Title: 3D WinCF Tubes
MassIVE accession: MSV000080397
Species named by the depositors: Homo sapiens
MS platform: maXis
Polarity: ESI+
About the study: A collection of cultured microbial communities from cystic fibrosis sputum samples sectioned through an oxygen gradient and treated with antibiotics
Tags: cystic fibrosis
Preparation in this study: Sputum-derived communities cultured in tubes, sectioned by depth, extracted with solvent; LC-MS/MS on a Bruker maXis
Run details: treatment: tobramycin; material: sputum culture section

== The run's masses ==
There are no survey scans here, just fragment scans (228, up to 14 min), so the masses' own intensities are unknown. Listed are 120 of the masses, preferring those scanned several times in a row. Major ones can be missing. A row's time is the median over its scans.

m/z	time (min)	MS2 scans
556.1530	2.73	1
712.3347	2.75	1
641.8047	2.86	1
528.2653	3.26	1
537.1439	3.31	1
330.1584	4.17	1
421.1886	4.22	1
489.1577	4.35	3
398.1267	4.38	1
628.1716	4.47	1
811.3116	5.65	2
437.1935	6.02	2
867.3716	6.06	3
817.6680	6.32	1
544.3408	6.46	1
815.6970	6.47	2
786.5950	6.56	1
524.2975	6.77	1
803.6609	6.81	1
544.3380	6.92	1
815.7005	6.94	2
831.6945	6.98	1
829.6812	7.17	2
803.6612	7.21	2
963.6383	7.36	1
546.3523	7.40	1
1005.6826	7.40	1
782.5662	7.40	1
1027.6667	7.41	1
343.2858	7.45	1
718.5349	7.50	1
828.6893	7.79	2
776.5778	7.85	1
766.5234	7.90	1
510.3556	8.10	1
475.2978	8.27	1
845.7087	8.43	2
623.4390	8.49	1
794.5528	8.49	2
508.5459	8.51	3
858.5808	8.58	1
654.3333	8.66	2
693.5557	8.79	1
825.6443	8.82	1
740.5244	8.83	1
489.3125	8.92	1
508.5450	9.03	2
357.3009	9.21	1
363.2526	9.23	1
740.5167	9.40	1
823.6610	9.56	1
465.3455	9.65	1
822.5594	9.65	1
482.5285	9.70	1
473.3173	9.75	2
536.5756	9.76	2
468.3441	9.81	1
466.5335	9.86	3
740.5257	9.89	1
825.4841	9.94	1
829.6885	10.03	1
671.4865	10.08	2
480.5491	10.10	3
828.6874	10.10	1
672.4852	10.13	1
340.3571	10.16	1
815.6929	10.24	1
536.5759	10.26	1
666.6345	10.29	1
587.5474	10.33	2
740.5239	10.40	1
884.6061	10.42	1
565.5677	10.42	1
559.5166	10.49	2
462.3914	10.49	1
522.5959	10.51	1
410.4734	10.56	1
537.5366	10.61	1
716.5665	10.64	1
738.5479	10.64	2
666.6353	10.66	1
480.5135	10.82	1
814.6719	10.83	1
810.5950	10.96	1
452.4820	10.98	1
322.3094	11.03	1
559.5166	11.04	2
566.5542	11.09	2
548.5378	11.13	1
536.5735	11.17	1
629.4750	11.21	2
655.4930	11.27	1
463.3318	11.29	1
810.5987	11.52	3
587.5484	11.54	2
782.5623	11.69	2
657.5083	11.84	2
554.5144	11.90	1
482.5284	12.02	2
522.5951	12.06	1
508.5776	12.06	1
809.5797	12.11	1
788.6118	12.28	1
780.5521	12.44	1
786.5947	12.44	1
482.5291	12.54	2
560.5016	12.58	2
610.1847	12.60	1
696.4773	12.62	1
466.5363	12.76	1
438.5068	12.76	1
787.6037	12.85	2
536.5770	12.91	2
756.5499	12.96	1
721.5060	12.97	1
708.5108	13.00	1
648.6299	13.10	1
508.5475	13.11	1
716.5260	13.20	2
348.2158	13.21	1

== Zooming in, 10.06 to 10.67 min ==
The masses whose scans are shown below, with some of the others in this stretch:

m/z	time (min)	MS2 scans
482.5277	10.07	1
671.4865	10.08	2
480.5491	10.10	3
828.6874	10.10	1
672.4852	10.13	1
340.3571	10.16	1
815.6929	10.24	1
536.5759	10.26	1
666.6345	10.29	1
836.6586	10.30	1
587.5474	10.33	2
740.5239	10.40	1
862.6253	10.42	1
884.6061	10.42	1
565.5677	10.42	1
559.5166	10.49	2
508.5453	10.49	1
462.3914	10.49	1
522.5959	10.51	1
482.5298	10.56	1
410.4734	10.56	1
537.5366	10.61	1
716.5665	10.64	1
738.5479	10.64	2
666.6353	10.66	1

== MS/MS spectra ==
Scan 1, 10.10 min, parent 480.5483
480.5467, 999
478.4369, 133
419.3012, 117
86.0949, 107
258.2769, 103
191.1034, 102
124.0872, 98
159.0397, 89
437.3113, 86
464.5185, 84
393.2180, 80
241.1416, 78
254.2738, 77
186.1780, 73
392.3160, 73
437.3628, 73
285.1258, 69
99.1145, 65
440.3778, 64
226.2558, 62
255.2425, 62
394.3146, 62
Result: Tentative composition C33H70N+. A better scan would help confirm this.

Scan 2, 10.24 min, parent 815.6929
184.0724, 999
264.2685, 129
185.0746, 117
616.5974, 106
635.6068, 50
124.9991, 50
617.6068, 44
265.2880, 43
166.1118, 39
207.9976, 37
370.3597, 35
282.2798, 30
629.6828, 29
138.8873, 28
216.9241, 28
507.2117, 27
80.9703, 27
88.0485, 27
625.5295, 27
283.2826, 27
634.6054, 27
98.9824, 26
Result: Likely the lipid SM 42:1;O2 (C47H95N2O6P, [M+H]+). A better scan would help confirm this. (p = 0.72).
Annotated peaks: 264.2685: C18H34N+; 265.2880: C19H37+; 616.5974: C41H78NO2+

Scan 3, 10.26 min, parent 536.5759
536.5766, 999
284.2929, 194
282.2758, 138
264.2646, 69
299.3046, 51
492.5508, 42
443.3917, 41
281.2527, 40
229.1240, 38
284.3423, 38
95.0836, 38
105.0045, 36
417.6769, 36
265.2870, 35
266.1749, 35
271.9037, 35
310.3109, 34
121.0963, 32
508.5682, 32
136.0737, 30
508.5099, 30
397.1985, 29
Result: Tentative composition C36H74NO+. A better scan would help confirm this.

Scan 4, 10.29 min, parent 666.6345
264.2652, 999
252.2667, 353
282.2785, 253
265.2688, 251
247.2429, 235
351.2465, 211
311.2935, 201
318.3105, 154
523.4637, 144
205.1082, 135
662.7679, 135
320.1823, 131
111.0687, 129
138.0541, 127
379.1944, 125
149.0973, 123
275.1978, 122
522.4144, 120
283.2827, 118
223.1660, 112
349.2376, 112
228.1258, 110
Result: Tentative composition C42H84NO4+.

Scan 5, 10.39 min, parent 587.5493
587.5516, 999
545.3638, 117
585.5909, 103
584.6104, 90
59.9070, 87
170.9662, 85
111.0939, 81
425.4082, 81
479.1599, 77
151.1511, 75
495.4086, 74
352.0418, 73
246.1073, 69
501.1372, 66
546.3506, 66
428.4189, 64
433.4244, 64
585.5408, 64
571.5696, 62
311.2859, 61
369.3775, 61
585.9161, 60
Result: Tentative composition C36H72N2NaO2+. This ion alone may not settle the call.

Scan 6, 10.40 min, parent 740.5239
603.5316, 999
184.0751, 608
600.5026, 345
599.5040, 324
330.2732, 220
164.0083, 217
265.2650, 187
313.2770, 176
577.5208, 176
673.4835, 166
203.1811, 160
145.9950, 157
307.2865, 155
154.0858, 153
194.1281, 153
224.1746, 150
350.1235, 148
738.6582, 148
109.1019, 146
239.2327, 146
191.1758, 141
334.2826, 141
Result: Tentative composition C41H75NO8P+. (p = 0.74). Likely class: Glycerophospholipids.
Annotated peaks: 109.1019: C8H13+; 154.0858: C8H12NO2+; 599.5040: C39H67O4+; 603.5316: C39H71O4+; 673.4835: C37H70O8P+ loss of C4H5N

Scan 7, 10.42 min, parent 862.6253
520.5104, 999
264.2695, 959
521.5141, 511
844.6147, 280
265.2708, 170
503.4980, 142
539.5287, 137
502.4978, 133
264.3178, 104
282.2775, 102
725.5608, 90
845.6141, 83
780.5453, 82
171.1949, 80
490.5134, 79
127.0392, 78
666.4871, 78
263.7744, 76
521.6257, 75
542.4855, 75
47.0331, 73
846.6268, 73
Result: Likely formula C46H87NO13 ([M+H]+, ion C46H88NO13+). (p = 0.99). Likely class: Sphingolipids.
Annotated peaks: 127.0392: C6H7O3+; 264.2695: C18H34N+; 282.2775: C18H36NO+; 502.4978: C34H64NO+; 520.5104: C34H66NO2+; 780.5453: C40H78NO13+ loss of C6H10; 844.6147: C46H86NO12+ loss of H2O

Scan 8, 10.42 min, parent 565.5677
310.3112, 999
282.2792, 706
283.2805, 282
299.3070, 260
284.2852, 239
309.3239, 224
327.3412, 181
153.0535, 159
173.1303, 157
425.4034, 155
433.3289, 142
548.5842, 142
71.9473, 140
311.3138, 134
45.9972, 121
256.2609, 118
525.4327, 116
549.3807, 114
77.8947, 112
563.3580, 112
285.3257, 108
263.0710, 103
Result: Composition C36H73N2O2+; not identified further. A better scan would help confirm this.

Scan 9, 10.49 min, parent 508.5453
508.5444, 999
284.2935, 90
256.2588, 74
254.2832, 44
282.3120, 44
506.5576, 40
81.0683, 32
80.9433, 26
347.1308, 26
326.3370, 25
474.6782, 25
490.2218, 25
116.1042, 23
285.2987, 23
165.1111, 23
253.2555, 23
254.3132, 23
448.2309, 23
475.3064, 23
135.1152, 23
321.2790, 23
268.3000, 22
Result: Tentative composition C34H70NO+.

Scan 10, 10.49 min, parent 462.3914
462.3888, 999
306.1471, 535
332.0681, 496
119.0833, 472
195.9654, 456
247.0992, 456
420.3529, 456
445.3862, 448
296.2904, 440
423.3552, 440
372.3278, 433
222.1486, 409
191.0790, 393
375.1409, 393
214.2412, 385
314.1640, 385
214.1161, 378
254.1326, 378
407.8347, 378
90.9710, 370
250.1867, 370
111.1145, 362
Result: Tentative composition C27H53NNaO3+. This ion alone may not settle the call. Much of the strong signal is not assigned to this ion.

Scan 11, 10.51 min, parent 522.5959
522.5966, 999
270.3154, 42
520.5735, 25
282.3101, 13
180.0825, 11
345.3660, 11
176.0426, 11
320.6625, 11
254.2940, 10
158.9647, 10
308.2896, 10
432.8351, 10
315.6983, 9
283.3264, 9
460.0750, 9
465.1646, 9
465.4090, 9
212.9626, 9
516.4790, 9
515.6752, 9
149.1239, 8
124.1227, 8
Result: Tentative composition C36H76N+.

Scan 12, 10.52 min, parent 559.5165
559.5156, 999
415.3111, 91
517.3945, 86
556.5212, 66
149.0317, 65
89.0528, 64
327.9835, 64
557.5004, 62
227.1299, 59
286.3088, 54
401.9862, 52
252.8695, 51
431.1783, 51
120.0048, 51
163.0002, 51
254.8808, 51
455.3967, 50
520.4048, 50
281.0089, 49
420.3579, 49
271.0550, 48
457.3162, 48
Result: Tentative composition C34H68N2NaO2+. This ion alone may not settle the call.

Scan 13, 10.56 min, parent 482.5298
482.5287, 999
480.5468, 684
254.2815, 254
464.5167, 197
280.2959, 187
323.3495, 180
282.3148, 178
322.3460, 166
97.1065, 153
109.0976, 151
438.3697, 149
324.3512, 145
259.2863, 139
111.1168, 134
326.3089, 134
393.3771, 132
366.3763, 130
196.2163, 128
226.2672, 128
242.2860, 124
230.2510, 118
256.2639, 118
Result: Losses from the precursor: H2O to 464.5167. Fragments with one fitting formula: 111.1168 C8H15+.

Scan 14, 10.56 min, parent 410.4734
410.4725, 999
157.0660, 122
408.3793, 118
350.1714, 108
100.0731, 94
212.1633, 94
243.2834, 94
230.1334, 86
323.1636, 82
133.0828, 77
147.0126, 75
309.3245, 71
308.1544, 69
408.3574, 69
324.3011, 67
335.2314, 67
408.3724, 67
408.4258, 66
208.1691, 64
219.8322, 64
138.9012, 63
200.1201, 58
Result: Tentative composition C28H60N+. A better scan would help confirm this.

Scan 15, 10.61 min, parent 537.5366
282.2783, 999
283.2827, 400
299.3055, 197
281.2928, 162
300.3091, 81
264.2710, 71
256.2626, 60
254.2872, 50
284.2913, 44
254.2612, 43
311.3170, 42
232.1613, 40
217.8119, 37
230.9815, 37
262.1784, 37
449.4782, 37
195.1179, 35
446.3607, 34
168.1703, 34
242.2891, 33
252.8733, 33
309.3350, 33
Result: [M+H]+ of C34H68N2O2; a weak lead is N-[2-(hexadecanoylamino)ethyl]hexadecanamide, CCCCCCCCCCCCCCCC(=O)NCCNC(=O)CCCCCCCCCCCCCCC or something close to it. (p = 0.63).
Annotated peaks: 256.2626: C16H34NO+; 281.2928: C18H37N2+; 282.2783: C18H36NO+; 284.2913: C18H38NO+; 299.3055: C18H39N2O+

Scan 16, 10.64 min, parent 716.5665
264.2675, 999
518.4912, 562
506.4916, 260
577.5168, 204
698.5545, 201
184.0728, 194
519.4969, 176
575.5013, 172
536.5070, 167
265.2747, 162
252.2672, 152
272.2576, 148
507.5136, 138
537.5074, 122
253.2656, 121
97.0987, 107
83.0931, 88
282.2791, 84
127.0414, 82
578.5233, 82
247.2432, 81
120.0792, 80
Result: Likely formula C40H77NO9 ([M+H]+, ion C40H78NO9+). (p = 0.99).
Annotated peaks: 120.0792: C8H10N+; 247.2432: C18H31+; 252.2672: C17H34N+; 264.2675: C18H34N+; 272.2576: C16H34NO2+; 282.2791: C18H36NO+; 506.4916: C33H64NO2+; 507.5136: C34H67O2+; 518.4912: C34H64NO2+; 575.5013: C37H67O4+; 577.5168: C37H69O4+; 698.5545: C40H76NO8+ loss of H2O

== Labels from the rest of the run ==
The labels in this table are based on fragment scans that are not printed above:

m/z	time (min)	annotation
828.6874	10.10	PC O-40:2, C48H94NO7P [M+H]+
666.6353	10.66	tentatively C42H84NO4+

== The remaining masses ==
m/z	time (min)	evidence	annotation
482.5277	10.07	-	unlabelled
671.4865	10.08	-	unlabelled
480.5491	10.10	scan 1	tentatively C33H70N+
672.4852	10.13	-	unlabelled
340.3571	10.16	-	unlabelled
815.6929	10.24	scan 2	likely SM 42:1;O2, C47H95N2O6P [M+H]+
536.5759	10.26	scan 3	tentatively C36H74NO+
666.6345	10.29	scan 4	tentatively C42H84NO4+
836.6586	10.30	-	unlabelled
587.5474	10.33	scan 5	tentatively C36H72N2NaO2+
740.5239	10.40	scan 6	tentatively C41H75NO8P+
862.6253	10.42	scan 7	probably C46H87NO13 [M+H]+
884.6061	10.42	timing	probably [M+Na]+ of the molecule that gives 862.6253 (C46H87NO13)
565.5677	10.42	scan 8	probably C36H73N2O2+
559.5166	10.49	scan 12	tentatively C34H68N2NaO2+
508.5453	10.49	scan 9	tentatively C34H70NO+
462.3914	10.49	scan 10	tentatively C27H53NNaO3+ (the spectrum may be mixed)
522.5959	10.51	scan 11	tentatively C36H76N+
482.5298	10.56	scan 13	unlabelled
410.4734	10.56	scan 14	tentatively C28H60N+
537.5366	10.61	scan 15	tentatively N-[2-(hexadecanoylamino)ethyl]hexadecanamide or an isomer, C34H68N2O2 [M+H]+, usually a lab contaminant
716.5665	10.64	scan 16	probably C40H77NO9 [M+H]+
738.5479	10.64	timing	probably [M+Na]+ of the molecule that gives 716.5665 (C40H77NO9)

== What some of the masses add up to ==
- At 10.42 min, 2 masses probably come from one molecule, C46H87NO13: 862.6253 [M+H]+ and 884.6061 [M+Na]+.
- At 10.64 min, 2 masses probably come from one molecule, C40H77NO9: 716.5665 [M+H]+ and 738.5479 [M+Na]+.